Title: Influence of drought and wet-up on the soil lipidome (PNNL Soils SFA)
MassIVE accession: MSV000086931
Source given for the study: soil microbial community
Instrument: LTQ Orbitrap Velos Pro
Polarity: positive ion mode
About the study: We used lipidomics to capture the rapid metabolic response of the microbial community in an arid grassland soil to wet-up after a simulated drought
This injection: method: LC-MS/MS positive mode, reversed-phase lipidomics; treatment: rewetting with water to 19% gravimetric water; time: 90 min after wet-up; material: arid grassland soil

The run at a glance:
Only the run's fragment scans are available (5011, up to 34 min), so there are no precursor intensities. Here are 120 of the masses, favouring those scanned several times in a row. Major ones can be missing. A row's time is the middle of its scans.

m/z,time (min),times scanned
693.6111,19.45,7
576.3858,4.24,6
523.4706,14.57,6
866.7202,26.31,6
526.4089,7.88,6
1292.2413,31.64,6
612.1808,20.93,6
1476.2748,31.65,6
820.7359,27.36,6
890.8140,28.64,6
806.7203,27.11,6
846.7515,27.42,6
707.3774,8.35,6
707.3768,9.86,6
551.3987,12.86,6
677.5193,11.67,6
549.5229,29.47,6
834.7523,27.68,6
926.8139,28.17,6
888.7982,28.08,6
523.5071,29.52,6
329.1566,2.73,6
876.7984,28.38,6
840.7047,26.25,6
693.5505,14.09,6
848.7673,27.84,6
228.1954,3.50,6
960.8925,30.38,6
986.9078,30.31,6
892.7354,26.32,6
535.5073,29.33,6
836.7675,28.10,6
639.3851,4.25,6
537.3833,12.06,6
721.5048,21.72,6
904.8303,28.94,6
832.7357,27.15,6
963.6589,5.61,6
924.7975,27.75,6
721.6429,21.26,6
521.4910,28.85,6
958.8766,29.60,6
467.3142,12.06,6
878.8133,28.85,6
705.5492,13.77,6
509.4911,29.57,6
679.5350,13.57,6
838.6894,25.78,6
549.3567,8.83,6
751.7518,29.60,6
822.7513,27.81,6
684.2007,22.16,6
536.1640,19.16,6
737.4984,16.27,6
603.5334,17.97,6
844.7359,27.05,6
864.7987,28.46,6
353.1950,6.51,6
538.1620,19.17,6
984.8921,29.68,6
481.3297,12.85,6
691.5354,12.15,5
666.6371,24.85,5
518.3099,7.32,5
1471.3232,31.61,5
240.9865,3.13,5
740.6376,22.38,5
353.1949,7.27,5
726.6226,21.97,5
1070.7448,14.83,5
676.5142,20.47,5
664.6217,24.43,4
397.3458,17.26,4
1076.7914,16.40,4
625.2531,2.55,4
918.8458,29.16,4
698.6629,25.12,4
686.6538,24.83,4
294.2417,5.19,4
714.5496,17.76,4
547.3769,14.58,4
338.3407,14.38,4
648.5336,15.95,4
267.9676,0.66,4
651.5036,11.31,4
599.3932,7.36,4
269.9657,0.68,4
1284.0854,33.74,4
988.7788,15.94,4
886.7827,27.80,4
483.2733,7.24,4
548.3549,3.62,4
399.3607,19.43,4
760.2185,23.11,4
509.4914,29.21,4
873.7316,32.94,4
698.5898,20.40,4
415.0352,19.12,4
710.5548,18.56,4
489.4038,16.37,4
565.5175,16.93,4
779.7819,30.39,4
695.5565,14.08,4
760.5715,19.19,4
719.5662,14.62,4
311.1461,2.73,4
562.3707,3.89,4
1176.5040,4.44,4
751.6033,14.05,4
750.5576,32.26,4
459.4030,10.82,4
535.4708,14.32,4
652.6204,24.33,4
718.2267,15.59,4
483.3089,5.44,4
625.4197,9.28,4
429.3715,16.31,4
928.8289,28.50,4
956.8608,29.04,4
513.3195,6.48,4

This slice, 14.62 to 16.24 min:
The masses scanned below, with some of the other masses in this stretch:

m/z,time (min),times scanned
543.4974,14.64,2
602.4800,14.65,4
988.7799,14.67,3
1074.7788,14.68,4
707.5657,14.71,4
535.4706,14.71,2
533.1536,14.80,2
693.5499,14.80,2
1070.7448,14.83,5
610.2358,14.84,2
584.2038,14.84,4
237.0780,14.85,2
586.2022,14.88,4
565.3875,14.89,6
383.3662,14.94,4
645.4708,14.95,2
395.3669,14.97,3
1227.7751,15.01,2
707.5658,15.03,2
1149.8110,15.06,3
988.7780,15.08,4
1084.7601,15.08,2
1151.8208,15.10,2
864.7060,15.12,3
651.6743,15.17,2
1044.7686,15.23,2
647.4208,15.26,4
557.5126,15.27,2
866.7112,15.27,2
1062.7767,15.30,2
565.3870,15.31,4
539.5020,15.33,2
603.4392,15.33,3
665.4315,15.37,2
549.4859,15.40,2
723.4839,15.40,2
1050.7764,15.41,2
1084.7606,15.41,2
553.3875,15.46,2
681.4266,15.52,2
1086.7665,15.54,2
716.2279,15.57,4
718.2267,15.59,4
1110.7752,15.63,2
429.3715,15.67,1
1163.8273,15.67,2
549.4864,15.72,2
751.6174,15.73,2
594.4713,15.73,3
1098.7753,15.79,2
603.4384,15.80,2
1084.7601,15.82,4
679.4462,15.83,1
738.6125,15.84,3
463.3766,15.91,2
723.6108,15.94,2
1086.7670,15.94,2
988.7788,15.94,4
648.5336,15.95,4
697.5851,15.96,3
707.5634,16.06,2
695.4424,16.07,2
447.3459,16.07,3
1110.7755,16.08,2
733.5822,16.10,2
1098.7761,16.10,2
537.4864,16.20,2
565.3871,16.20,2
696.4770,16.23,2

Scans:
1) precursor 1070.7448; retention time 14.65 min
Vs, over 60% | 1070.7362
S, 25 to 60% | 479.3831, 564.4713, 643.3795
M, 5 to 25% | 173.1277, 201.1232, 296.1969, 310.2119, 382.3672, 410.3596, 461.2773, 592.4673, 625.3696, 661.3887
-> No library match. Formula: undetermined.

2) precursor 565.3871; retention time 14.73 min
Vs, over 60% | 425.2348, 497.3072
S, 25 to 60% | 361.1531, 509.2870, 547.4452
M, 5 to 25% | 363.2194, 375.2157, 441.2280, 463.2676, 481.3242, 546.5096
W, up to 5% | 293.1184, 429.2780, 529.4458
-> Tentative composition C36H53O5+. This scan alone may not settle the call. Much of the strong signal is not assigned to this ion.

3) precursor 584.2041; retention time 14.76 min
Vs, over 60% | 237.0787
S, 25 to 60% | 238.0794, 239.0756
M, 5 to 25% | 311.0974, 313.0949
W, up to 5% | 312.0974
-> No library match. Formula candidates: C29H34N3O8S+ 0.16.

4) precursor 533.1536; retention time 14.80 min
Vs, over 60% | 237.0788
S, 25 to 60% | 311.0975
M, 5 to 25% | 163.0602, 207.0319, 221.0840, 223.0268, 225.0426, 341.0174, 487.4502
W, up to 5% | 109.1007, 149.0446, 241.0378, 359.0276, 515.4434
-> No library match. Formula candidates: C20H29N4O11S+ 0.19.

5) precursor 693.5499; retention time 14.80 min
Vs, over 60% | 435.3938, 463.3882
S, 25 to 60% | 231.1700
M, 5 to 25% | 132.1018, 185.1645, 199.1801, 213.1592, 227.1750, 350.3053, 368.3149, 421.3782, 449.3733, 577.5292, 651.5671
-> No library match. Formula candidates: C39H73N4O6+ 0.10. Fragments with one fitting formula: 132.1018 C6H14NO2+.

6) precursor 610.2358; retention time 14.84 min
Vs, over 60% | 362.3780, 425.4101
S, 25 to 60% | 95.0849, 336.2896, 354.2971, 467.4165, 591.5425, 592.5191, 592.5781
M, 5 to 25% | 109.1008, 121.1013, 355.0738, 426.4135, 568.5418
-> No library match. Formula: undetermined. Fragments with one fitting formula: 121.1013 C9H13+, 109.1008 C8H13+, 95.0849 C7H11+.

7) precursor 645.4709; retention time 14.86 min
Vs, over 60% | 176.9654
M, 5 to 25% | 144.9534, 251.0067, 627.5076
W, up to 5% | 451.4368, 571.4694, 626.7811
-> Tentative composition C39H65O7+. This scan alone may not settle the call. Much of the strong signal is not assigned to this ion.

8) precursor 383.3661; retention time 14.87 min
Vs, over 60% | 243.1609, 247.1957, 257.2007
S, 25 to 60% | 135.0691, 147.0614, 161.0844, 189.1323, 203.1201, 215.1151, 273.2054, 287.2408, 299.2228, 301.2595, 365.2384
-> Ion formula C28H47+; adduct and structure open. This scan alone may not settle the call. Much of the strong signal is not assigned to this ion.

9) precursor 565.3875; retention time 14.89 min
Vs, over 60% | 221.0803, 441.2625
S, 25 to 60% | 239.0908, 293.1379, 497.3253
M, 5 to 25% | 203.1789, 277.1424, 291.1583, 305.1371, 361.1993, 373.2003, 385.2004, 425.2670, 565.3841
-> Likely formula C36H52O5 ([M+H]+, ion C36H53O5+).
Fragment ions: 203.1789: C15H23+ | 221.0803: C12H13O4+ | 239.0908: C12H15O5+ | 277.1424: C16H21O4+ | 291.1583: C17H23O4+ | 293.1379: C16H21O5+ | 305.1371: C17H21O5+ | 361.1993: C21H29O5+ | 373.2003: C22H29O5+ | 385.2004: C23H29O5+ | 425.2670: C27H37O4+ | 441.2625: C27H37O5+ | 497.3253: C31H45O5+ | 565.3841: precursor
Candidates for C36H52O5 [M+H]+, with the chance of each: 0.14 CCC(C)C(=O)C12C(=O)C3=C(OC(C)(C)C4OC34)C(CC=C(C)C)(CC(CC=C(C)C)C1(C)CCC=C(C)C)C2=O (in silico) | 0.86 none of these

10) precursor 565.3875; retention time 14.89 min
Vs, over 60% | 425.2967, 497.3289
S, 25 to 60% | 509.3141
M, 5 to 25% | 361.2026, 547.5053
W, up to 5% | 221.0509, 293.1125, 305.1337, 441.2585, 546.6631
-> Tentative composition C36H53O5+. This scan alone may not settle the call. Much of the strong signal is not assigned to this ion.

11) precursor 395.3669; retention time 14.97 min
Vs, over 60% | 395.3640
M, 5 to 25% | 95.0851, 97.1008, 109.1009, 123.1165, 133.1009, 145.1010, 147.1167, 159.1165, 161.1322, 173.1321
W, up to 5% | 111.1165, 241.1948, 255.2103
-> Tentative composition C29H47+.
Fragment ions: 95.0851: C7H11+ | 97.1008: C7H13+ | 109.1009: C8H13+ | 111.1165: C8H15+ | 123.1165: C9H15+ | 133.1009: C10H13+ | 145.1010: C11H13+ | 147.1167: C11H15+ | 159.1165: C12H15+ | 161.1322: C12H17+ | 173.1321: C13H17+ | 241.1948: C18H25+ | 255.2103: C19H27+ | 395.3640: precursor
Candidates, with the chance of each: 0.19 Ikshusterol, CCC(CCC(C)C1CCC2C3C(O)C=C4CC(O)CCC4(C)C3CCC12C)C(C)C as [M+H-2H2O]+ | 0.04 Stigmast-4-ene-3,6-diol, CCC(CCC(C)C1CCC2C3CC(O)C4=CC(O)CCC4(C)C3CCC12C)C(C)C as [M+H-2H2O]+ | 0.04 CCC(CCC(C)C1CCC2C3C=CC4=CC=CCC4(C)C3CCC12C)C(C)C as [M+H]+ | 0.73 none of these

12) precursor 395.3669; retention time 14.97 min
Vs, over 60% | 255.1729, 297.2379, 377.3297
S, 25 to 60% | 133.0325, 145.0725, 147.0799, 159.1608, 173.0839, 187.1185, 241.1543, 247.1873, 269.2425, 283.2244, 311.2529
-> Tentative composition C29H47+. This scan alone may not settle the call. Much of the strong signal is not assigned to this ion.

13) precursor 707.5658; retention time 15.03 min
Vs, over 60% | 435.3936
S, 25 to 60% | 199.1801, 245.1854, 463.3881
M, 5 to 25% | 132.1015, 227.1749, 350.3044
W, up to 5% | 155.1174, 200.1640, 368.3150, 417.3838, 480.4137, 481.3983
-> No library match. Formula candidates: C40H75N4O6+ 0.12. Fragments with one fitting formula: 132.1015 C6H14NO2+.

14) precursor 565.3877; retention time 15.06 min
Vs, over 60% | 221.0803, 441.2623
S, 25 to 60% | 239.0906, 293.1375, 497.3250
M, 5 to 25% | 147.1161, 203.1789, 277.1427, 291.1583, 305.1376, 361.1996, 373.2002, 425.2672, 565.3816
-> Likely formula C36H52O5 ([M+H]+, ion C36H53O5+).
Fragment ions: 147.1161: C11H15+ | 203.1789: C15H23+ | 221.0803: C12H13O4+ | 239.0906: C12H15O5+ | 277.1427: C16H21O4+ | 291.1583: C17H23O4+ | 293.1375: C16H21O5+ | 305.1376: C17H21O5+ | 361.1996: C21H29O5+ | 373.2002: C22H29O5+ | 425.2672: C27H37O4+ | 441.2623: C27H37O5+ | 497.3250: C31H45O5+ | 565.3816: precursor
Candidates for C36H52O5 [M+H]+, with the chance of each: 0.14 CCC(C)C(=O)C12C(=O)C3=C(OC(C)(C)C4OC34)C(CC=C(C)C)(CC(CC=C(C)C)C1(C)CCC=C(C)C)C2=O (in silico) | 0.86 none of these

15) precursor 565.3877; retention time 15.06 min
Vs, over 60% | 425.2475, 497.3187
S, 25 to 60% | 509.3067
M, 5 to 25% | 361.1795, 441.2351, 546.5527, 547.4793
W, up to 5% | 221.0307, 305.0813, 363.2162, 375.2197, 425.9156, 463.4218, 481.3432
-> Tentative composition C36H53O5+. This scan alone may not settle the call. Much of the strong signal is not assigned to this ion.

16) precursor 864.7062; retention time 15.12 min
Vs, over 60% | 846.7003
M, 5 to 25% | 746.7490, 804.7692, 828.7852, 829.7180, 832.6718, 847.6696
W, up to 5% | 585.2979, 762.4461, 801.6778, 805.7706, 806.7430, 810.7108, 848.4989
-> Tentative composition C55H94NO6+.

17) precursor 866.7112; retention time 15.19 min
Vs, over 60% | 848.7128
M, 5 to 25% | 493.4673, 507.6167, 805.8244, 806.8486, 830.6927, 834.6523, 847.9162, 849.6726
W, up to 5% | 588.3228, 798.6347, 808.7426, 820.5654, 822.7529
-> Tentative composition C55H94NO6+. What was isolated is the M+2 isotope of that ion.

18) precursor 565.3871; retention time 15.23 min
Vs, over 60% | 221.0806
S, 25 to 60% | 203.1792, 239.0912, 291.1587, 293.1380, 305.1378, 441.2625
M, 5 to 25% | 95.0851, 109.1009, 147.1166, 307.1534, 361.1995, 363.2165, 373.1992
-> Likely formula C36H52O5 ([M+H]+, ion C36H53O5+).
Fragment ions: 95.0851: C7H11+ | 109.1009: C8H13+ | 147.1166: C11H15+ | 203.1792: C15H23+ | 221.0806: C12H13O4+ | 239.0912: C12H15O5+ | 291.1587: C17H23O4+ | 293.1380: C16H21O5+ | 305.1378: C17H21O5+ | 307.1534: C17H23O5+ | 361.1995: C21H29O5+ | 363.2165: C21H31O5+ | 373.1992: C22H29O5+ | 441.2625: C27H37O5+
Candidates for C36H52O5 [M+H]+, with the chance of each: 0.14 CCC(C)C(=O)C12C(=O)C3=C(OC(C)(C)C4OC34)C(CC=C(C)C)(CC(CC=C(C)C)C1(C)CCC=C(C)C)C2=O (in silico) | 0.86 none of these

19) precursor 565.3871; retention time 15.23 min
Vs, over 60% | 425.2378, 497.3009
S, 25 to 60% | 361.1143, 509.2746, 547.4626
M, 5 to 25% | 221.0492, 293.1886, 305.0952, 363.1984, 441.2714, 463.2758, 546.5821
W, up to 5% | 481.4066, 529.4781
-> Tentative composition C36H53O5+. This scan alone may not settle the call. Much of the strong signal is not assigned to this ion.

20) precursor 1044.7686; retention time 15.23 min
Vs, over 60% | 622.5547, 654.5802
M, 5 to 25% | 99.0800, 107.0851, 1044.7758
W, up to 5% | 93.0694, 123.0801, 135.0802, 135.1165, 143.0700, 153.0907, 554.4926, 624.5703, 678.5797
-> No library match. Formula: undetermined. Fragments with one fitting formula: 107.0851 C8H11+, 99.0800 C6H11O+.

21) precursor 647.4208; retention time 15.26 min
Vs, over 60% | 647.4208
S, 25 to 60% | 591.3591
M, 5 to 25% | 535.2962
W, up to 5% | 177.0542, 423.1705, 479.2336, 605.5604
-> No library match. Formula candidates: C30H63O14+ 0.44. Precursor loses C4H8 to 591.3591.

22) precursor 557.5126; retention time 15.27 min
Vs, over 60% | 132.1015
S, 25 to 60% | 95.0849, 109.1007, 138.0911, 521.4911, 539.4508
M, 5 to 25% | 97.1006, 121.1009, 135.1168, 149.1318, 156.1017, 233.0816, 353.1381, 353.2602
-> Tentative composition C34H69O5+.

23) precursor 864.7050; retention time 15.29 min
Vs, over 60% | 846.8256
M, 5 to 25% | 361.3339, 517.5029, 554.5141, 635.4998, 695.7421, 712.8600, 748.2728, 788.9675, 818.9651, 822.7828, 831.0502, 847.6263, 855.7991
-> Tentative composition C55H94NO6+. Much of the strong signal is not assigned to this ion.

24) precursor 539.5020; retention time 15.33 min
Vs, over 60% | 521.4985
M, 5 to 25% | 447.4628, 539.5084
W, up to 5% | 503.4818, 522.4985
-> Tentative composition C34H67O4+. This ion alone may not settle the call.

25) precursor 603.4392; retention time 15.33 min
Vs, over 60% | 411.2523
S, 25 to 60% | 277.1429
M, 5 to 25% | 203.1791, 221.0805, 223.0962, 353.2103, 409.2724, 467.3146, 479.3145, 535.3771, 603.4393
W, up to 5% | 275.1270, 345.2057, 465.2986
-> Tentative composition C40H59O4+.
Fragment ions: 203.1791: C15H23+ | 221.0805: C12H13O4+ | 223.0962: C12H15O4+ | 275.1270: C16H19O4+ | 277.1429: C16H21O4+ | 345.2057: C21H29O4+ | 353.2103: C23H29O3+ | 409.2724: C27H37O3+ | 411.2523: C26H35O4+ | 465.2986: C30H41O4+ | 467.3146: C30H43O4+ | 479.3145: C31H43O4+ | 535.3771: C35H51O4+ | 603.4393: precursor

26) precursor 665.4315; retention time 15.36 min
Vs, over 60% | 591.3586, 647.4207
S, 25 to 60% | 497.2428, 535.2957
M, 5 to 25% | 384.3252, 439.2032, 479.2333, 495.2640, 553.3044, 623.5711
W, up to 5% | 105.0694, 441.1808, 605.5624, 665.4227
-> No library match. Formula candidates: C43H57N2O4+ 0.09. Precursor loses H2O to 647.4207.

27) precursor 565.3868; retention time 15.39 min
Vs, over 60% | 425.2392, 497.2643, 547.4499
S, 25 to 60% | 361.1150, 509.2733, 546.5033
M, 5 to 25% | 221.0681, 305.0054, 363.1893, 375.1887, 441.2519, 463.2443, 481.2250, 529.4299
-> Tentative composition C36H53O5+. This scan alone may not settle the call. Much of the strong signal is not assigned to this ion.

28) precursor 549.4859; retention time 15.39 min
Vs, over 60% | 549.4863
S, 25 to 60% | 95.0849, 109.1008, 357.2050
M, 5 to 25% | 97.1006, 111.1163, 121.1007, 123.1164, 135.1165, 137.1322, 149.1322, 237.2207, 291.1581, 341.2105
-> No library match. Formula: undetermined. Fragments with one fitting formula: 149.1322 C11H17+, 137.1322 C10H17+, 135.1165 C10H15+, 123.1164 C9H15+, 121.1007 C9H13+, 111.1163 C8H15+, 109.1008 C8H13+, 97.1006 C7H13+, 95.0849 C7H11+.

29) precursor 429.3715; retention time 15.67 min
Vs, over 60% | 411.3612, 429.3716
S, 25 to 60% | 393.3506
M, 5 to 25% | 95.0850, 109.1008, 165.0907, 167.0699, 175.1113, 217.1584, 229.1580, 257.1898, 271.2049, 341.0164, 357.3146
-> Likely formula C29H48O2 ([M+H]+, ion C29H49O2+).
Fragment ions: 95.0850: C7H11+ | 109.1008: C8H13+ | 165.0907: C10H13O2+ | 175.1113: C12H15O+ | 217.1584: C15H21O+ | 229.1580: C16H21O+ | 257.1898: C18H25O+ | 271.2049: C19H27O+ | 357.3146: C25H41O+ | 393.3506: C29H45+ | 411.3612: C29H47O+ | 429.3716: precursor
Candidates for C29H48O2 [M+H]+, with the chance of each: 0.12 CCC(CCC(C)C1CCC2C3C(=O)C=C4CC(O)CCC4(C)C3CCC12C)C(C)C | 0.08 CCC(CCC(C)C1CCC2C3C(C=O)=C4CC(O)CCC4(C)C3CCC12C)C(C)C | 0.04 Stigmastane-3,6-dione, CCC(CCC(C)C1CCC2C3CC(=O)C4CC(=O)CCC4(C)C3CCC12C)C(C)C | 0.76 none of these

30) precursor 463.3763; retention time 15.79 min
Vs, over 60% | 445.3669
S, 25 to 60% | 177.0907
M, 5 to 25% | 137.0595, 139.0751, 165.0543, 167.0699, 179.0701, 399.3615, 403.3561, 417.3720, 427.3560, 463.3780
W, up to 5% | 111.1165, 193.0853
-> Likely formula C29H50O4 ([M+H]+, ion C29H51O4+).
Fragment ions: 111.1165: C8H15+ | 137.0595: C8H9O2+ | 139.0751: C8H11O2+ | 165.0543: C9H9O3+ | 167.0699: C9H11O3+ | 177.0907: C11H13O2+ | 179.0701: C10H11O3+ | 193.0853: C11H13O3+ | 399.3615: C28H47O+ | 403.3561: C27H47O2+ | 417.3720: C28H49O2+ | 427.3560: C29H47O2+ | 445.3669: C29H49O3+ | 463.3780: precursor
Candidates for C29H50O4 [M+H]+, with the chance of each: 0.12 CC1=C(C)C(=O)C2(CCC(C)(O)CCCC(C)CCCC(C)CCCC(C)C)OC2(C)C1=O | 0.11 Alpha-Tocospiro A, CC(=O)C1(O)C(C)=C(C)C(=O)C12CCC(C)(CCCC(C)CCCC(C)CCCC(C)C)O2 | 0.11 CC1=C(CCC(C)(O)CCCC(C)CCCC(C)CCCC(C)C)C(=O)C2(C)OC2(C)C1=O | 0.05 CC(=O)C12OC(C)(CCCC(C)CCCC(C)CCCC(C)C)CCC1(O)C(=O)C(C)=C2C | 0.03 CC1=C2CCC(C)(CCCC(C)CCCC(C)CCCC(C)C)OC23OC3(C)C(C)(O)C1=O | 0.58 none of these

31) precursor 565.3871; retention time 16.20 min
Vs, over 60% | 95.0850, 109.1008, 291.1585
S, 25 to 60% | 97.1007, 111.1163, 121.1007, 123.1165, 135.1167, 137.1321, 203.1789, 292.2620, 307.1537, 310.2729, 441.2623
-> Tentative composition C36H53O5+.
Fragment ions: 95.0850: C7H11+ | 97.1007: C7H13+ | 109.1008: C8H13+ | 111.1163: C8H15+ | 121.1007: C9H13+ | 123.1165: C9H15+ | 135.1167: C10H15+ | 137.1321: C10H17+ | 203.1789: C15H23+ | 291.1585: C17H23O4+ | 307.1537: C17H23O5+ | 441.2623: C27H37O5+

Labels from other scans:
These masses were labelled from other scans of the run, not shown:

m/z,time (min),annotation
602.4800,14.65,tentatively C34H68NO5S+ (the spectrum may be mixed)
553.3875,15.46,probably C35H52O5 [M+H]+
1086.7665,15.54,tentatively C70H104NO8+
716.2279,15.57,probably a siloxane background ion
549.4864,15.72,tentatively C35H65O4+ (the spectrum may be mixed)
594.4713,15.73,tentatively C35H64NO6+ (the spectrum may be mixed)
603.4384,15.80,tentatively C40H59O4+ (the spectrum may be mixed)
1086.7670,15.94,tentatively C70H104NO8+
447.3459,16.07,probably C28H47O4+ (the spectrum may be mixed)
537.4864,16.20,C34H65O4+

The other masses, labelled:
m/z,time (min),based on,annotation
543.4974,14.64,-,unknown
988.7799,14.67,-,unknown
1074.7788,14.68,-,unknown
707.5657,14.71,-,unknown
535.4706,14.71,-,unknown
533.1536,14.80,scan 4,unknown
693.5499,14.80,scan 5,unknown
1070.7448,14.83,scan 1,unknown
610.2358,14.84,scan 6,unknown
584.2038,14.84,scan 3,unknown
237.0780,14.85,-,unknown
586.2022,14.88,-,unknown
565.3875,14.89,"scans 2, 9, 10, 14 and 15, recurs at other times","probably C36H52O5 [M+H]+ (perhaps background, or a peak's tail)"
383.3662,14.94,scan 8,probably C28H47+ (the spectrum may be mixed)
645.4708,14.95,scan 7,tentatively C39H65O7+ (the spectrum may be mixed)
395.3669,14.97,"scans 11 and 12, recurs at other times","tentatively C29H47+ (perhaps background, or a peak's tail)"
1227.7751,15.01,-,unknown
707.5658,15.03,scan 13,unknown
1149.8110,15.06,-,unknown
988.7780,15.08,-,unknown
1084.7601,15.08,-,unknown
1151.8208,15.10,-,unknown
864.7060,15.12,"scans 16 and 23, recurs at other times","tentatively C55H94NO6+ (perhaps background, or a peak's tail)"
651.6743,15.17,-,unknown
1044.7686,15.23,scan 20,unknown
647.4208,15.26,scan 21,unknown
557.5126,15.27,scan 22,tentatively C34H69O5+
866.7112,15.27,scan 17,perhaps an isotope peak of C55H94NO6+
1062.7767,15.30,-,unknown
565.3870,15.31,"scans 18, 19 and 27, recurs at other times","probably C36H52O5 [M+H]+ (perhaps background, or a peak's tail)"
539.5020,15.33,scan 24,tentatively C34H67O4+
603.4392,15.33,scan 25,tentatively C40H59O4+
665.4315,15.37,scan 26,unknown
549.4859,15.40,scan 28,unknown
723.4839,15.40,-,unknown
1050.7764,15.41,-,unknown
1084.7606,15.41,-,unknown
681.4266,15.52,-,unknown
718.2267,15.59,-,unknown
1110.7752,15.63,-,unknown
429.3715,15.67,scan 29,probably C29H48O2 [M+H]+
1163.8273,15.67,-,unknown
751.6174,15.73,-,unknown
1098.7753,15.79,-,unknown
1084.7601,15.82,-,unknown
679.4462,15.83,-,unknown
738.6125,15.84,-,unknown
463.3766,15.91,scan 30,probably C29H50O4 [M+H]+
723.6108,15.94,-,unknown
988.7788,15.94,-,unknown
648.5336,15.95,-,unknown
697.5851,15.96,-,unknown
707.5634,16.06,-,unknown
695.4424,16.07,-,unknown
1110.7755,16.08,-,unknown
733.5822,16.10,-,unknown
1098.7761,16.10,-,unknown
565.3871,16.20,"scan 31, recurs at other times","tentatively C36H53O5+ (perhaps background, or a peak's tail)"
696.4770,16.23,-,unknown